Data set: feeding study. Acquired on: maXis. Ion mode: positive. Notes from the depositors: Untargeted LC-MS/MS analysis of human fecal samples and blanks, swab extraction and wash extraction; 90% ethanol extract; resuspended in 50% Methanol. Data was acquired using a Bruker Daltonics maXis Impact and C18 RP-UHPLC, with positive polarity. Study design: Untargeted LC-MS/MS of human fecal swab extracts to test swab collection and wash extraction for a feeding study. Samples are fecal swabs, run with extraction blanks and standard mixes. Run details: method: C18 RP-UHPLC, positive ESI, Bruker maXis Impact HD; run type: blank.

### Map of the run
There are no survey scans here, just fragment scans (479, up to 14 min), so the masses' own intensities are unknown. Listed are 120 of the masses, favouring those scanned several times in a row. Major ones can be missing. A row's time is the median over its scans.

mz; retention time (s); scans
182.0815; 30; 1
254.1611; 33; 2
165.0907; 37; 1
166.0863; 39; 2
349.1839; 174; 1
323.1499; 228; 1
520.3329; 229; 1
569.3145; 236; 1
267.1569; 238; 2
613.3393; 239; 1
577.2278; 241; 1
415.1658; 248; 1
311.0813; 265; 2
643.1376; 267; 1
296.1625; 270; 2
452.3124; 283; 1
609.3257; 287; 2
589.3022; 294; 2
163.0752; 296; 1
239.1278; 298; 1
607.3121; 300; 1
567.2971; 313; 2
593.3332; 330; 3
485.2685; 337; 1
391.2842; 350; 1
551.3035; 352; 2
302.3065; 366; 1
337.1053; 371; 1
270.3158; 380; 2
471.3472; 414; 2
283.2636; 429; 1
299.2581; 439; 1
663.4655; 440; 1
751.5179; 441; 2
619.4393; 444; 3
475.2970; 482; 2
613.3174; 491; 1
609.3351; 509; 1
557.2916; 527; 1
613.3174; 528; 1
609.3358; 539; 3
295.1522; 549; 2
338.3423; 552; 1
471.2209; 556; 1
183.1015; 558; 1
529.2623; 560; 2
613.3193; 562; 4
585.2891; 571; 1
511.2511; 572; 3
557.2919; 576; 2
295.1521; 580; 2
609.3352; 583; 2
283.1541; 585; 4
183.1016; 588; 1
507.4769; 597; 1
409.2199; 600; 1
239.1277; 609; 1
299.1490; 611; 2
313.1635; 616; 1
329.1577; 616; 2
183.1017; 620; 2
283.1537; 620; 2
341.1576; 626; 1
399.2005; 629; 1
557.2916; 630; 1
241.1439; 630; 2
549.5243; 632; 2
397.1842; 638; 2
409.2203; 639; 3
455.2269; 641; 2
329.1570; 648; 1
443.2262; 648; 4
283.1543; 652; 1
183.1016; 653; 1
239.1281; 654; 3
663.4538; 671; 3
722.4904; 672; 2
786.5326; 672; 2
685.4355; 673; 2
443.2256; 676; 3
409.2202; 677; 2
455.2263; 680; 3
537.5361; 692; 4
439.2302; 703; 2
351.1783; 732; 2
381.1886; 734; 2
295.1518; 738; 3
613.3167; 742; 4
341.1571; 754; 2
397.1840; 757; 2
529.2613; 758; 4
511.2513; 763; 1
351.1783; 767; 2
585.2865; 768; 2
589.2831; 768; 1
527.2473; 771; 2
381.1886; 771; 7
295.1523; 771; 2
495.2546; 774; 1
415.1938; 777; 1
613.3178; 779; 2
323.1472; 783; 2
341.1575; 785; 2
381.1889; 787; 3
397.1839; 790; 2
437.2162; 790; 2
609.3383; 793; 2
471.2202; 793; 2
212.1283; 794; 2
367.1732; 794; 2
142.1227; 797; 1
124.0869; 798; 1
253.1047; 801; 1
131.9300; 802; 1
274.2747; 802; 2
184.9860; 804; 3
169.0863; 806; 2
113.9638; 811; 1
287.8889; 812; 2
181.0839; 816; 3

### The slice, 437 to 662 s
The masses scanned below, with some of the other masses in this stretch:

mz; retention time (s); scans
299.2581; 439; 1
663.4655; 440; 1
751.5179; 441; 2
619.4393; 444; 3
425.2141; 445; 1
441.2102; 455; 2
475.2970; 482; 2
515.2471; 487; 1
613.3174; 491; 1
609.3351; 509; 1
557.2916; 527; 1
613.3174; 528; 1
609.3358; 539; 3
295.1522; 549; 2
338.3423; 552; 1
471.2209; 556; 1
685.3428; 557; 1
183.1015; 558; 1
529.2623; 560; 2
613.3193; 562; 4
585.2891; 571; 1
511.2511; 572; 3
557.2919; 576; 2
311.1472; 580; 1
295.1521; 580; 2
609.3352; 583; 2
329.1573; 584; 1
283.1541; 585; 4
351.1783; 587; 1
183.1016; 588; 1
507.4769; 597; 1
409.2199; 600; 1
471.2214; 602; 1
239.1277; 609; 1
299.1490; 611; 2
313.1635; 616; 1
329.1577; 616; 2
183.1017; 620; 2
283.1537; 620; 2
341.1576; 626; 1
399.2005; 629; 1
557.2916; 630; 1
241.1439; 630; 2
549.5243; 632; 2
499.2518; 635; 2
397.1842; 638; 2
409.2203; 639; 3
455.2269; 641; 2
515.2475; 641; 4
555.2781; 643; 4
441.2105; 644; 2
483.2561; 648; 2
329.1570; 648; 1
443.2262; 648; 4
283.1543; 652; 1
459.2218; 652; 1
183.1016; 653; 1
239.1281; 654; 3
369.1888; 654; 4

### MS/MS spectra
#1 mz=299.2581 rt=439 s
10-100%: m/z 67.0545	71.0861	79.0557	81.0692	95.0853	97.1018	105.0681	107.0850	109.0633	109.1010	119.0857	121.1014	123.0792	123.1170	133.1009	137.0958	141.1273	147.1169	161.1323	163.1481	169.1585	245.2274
Neutral losses: 3 H2O to 245.2274. Assigned product ions: 141.1273 C9H17O+, 81.0692 C6H9+. Tentatively 10-Oxooctadecanoic acid, CCCCCCCCC(=O)CCCCCCCCC(=O)O (C18H34O3, [M+H]+). Confidence 0.63. Class: Fatty Acyls.
Chance of each structure for C18H34O3 [M+H]+:
  10-Oxooctadecanoic acid, CCCCCCCCC(=O)CCCCCCCCC(=O)O: 63%
  something else: 37%

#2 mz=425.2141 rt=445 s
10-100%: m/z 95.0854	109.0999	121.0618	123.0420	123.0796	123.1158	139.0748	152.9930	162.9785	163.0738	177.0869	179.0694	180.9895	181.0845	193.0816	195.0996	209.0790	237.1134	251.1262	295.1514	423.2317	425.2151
C20H34NaO8+; most likely C20H34O8 as [M+Na]+. No structure assigned. This scan alone may not settle the call. Confidence 0.76.

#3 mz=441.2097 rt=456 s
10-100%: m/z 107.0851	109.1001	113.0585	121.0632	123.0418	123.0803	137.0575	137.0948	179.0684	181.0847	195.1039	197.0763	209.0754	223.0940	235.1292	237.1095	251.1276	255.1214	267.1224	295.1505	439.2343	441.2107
Best ion formula, uncertain: C20H34NaO9+. This spectrum alone may not be enough to confirm it. Confidence 0.57.

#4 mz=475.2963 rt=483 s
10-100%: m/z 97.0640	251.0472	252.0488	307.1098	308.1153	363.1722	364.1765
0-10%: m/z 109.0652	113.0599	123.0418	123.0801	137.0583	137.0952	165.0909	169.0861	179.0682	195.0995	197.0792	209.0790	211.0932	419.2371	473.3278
C28H44O4P+; most likely C28H43O4P as [M+H]+. No structure assigned. This scan alone may not settle the call. Confidence 0.82.
Chance of each structure for C28H43O4P [M+H]+:
  bis(2,4-ditert-butylphenyl) hydrogen phosphate, CC(C)(C)c1ccc(OP(=O)(O)Oc2ccc(C(C)(C)C)cc2C(C)(C)C)c(C(C)(C)C)c1: 36%
  bis(2,6-ditert-butylphenyl) hydrogen phosphate, CC(C)(C)c1cccc(C(C)(C)C)c1OP(=O)(O)Oc1c(C(C)(C)C)cccc1C(C)(C)C: 5%
  bis(4-tert-butylphenyl) 2-ethylhexyl phosphate, CCCCC(CC)COP(=O)(Oc1ccc(C(C)(C)C)cc1)Oc1ccc(C(C)(C)C)cc1: 3%
  CC(C)(C)CC(C)(C)c1ccc(OP(=O)(O)Oc2ccc(C(C)(C)CC(C)(C)C)cc2)cc1: 3%
  something else: 53%

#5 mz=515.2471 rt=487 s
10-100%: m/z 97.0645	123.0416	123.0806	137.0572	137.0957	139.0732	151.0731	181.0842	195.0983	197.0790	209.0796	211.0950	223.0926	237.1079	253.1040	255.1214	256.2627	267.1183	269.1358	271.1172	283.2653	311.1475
Best ion formula, uncertain: C21H35N6O9+. This spectrum alone may not be enough to confirm it. Confidence 0.64.

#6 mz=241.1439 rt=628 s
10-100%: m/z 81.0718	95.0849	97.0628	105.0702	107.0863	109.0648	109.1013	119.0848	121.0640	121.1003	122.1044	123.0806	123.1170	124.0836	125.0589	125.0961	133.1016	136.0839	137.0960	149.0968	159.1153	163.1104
Neutral losses: C5H8O4 to 109.1013, C6H10O4 to 95.0849. Peaks explained: 163.1104 C11H15O+, 123.1170 C9H15+, 119.0848 C9H11+, 109.1013 C8H13+, 107.0863 C8H11+, 95.0849 C7H11+. C13H21O4+; most likely C13H20O4 as [M+H]+. No structure assigned. Confidence 0.76.
Chance of each structure for C13H20O4 [M+H]+:
  COC12CC(C)(C)C(OC(C)=O)C(C=C1C)O2: 7%
  Unedone, CC1=CC(=O)CC(C)(C)C12OC2C(O)C(C)O: 5%
  Zopfiellin B, COC(=O)CCC(C)C1=CC(=O)C(C)(O)CC1: 4%
  something else: 84%

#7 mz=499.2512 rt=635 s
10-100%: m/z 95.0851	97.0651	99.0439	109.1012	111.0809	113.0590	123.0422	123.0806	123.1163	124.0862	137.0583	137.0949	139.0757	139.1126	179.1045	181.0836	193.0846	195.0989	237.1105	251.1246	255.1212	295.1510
Assigned ions: 179.1045 C9H16NaO2+, 139.0757 C8H11O2+, 97.0651 C6H9O+. Best ion formula, uncertain: C23H40NaO10+. Confidence 0.56.

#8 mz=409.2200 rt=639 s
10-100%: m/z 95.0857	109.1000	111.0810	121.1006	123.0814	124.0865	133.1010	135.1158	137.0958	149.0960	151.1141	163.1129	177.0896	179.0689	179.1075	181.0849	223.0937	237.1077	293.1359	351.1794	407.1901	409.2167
Best ion formula, uncertain: C20H34NaO7+. This spectrum alone may not be enough to confirm it. Confidence 0.59.

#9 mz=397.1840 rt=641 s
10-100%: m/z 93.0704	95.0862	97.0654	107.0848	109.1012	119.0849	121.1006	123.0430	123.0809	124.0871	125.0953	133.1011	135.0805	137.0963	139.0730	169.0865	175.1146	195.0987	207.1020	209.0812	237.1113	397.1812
By mass alone: 95.0862 C7H11+, 93.0704 C7H9+. Formula candidates: C18H30NaO8+, score 0.08. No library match.

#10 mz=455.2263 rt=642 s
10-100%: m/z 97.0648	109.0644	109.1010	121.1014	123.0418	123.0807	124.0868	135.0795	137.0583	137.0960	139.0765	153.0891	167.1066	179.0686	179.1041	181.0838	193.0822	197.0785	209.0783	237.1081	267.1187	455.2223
C21H36NaO9+; most likely C21H36O9 as [M+Na]+. No structure assigned. This scan alone may not settle the call. Confidence 0.76.

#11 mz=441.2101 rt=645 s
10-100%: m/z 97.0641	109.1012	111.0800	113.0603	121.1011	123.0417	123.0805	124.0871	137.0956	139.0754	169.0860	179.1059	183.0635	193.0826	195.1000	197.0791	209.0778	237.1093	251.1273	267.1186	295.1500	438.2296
Formula candidates: C17H33N2O11+, score 0.11. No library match.

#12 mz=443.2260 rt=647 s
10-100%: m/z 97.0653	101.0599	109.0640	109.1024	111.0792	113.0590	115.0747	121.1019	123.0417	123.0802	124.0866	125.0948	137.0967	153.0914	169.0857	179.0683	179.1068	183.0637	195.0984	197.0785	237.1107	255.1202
Best ion formula, uncertain: C20H36NaO9+. This scan alone may not settle the call. Confidence 0.67.

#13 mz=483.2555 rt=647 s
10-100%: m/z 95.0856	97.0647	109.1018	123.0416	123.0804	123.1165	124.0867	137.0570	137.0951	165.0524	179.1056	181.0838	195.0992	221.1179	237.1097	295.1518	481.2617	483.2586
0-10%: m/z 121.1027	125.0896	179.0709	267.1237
By mass alone: 109.1018 C8H13+. Formula candidates: C23H40NaO9+, score 0.10; C20H39N2O11+, score 0.09. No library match.

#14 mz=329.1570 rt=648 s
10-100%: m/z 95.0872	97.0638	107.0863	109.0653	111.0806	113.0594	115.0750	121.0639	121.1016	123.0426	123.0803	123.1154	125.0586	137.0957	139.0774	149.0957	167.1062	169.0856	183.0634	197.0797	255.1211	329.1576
Neutral losses: C6H10O5 to 167.1062, C6H12O6 to 149.0957. By mass alone: 107.0863 C8H11+, 95.0872 C7H11+. Formula candidates: C16H25O7+, score 0.16; C14H26NaO7+, score 0.08. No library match.

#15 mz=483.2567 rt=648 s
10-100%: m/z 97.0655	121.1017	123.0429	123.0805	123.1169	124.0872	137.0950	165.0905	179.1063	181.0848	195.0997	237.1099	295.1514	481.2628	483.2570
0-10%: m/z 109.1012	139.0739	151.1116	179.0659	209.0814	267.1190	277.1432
No formula scored well. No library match.

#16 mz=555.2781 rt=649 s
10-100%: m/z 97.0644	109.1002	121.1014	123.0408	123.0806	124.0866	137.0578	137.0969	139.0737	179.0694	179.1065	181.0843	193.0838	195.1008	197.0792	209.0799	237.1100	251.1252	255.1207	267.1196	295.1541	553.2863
Formula candidates: C26H44NaO11+, score 0.11. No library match.

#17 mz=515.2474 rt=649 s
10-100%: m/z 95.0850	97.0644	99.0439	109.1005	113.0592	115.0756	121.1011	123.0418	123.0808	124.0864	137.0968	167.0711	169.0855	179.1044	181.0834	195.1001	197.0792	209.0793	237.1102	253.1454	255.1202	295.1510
Best ion formula, uncertain: C21H35N6O9+. This spectrum alone may not be enough to confirm it. Confidence 0.64.

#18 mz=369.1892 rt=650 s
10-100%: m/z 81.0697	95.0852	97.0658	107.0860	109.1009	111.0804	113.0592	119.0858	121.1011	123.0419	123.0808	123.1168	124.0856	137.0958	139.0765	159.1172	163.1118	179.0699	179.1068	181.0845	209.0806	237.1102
Best ion formula, uncertain: C17H30NaO7+. This scan alone may not settle the call. Confidence 0.69.

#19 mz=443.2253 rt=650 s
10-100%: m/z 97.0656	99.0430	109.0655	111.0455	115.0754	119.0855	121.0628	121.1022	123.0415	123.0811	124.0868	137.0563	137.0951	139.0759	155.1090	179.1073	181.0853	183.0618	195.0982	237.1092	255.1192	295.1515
By mass alone: 111.0455 C6H7O2+. Formula candidates: C20H36NaO9+, score 0.17. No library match.

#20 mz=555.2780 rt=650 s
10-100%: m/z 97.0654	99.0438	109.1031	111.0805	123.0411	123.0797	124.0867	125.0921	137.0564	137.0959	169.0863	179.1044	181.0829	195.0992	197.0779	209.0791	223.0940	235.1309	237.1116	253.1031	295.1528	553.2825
Formula candidates: C26H44NaO11+, score 0.10. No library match.

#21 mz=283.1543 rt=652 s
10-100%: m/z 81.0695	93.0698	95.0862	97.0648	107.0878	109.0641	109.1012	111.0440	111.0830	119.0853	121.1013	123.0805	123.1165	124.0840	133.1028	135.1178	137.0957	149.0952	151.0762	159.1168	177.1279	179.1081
Fragment formulas: 177.1279 C12H17O+, 123.1165 C9H15+, 119.0853 C9H11+, 109.1012 C8H13+, 97.0648 C6H9O+, 81.0695 C6H9+. Likely artemisinin, CC1CCC2C(C)C(=O)OC3OC4(C)CCC1C32OO4 (C15H22O5, [M+H]+). Confidence 0.72.
Chance of each structure for C15H22O5 [M+H]+:
  artemisinin, CC1CCC2C(C)C(=O)OC3OC4(C)CCC1C32OO4: 72%
  CC1CCC2CC(=O)OC3(C)OC4(C)CCC1C23OO4: 5%
  CC1CCC23OOC(C)(O2)C2OC3(C1)C(C)C(=O)C2C: 4%
  CC1COC2OC3(C)CCC4C(C)C(=O)CC1C24OO3: 3%
  something else: 16%

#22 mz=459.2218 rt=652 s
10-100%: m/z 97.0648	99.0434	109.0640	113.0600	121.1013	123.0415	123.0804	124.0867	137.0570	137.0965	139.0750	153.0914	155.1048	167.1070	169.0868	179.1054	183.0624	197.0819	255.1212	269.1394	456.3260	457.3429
No formula scored well. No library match.

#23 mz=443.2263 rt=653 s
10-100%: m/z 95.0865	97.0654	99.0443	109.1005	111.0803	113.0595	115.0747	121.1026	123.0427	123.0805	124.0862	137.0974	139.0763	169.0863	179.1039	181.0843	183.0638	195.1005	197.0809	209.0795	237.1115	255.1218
Best ion formula, uncertain: C22H35O9+. This spectrum alone may not be enough to confirm it. Confidence 0.59.

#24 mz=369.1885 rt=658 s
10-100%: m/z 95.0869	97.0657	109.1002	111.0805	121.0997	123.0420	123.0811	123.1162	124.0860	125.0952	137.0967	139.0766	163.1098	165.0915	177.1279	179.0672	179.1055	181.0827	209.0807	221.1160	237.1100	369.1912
Best ion formula, uncertain: C19H29O7+. This spectrum alone may not be enough to confirm it. Confidence 0.63.

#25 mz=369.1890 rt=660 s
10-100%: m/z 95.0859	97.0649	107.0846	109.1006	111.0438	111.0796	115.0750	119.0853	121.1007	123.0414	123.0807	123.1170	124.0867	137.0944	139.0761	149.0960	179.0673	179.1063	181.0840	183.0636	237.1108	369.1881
Best ion formula, uncertain: C19H29O7+. This spectrum alone may not be enough to confirm it. Confidence 0.71.

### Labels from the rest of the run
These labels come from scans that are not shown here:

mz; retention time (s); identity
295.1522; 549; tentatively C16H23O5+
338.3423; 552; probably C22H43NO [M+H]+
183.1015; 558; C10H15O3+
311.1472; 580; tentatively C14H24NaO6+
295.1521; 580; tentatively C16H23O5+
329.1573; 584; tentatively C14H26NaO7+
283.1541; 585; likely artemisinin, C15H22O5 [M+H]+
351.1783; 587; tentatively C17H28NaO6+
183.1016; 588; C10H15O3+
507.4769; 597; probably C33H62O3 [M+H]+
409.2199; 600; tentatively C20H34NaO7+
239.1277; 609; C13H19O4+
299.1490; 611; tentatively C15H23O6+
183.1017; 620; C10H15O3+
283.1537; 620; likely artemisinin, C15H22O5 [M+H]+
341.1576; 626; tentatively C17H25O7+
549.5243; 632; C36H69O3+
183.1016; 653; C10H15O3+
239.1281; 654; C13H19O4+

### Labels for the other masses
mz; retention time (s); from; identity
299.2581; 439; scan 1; tentatively 10-Oxooctadecanoic acid, C18H34O3 [M+H]+
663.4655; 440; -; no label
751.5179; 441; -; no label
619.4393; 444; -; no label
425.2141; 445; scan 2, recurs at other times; probably C20H34O8 [M+Na]+ (perhaps background, or a peak's tail)
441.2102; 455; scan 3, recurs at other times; tentatively C20H34NaO9+ (perhaps background, or a peak's tail)
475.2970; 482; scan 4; probably C28H43O4P [M+H]+
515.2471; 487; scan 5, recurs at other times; tentatively C21H35N6O9+ (perhaps background, or a peak's tail)
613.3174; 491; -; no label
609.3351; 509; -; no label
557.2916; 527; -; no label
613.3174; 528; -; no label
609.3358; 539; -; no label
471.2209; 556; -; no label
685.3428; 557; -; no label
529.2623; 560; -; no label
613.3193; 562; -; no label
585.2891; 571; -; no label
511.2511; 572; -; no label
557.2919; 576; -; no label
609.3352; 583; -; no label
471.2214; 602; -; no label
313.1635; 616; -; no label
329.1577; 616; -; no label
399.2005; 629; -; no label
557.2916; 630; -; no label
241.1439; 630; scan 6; probably C13H20O4 [M+H]+
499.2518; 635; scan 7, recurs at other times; tentatively C23H40NaO10+ (perhaps background, or a peak's tail)
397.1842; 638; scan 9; no label
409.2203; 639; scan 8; tentatively C20H34NaO7+
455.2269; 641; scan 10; probably C21H36O9 [M+Na]+
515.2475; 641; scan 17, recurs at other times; tentatively C21H35N6O9+ (perhaps background, or a peak's tail)
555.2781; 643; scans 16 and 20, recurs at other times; no label (perhaps background, or a peak's tail)
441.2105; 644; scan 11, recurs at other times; no label (perhaps background, or a peak's tail)
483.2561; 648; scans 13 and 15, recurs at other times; no label (perhaps background, or a peak's tail)
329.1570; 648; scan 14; no label
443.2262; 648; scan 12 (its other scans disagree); tentatively C20H36NaO9+
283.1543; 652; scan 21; likely artemisinin, C15H22O5 [M+H]+
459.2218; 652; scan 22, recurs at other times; no label (perhaps background, or a peak's tail)
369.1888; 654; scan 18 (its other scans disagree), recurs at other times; tentatively C17H30NaO7+ (perhaps background, or a peak's tail)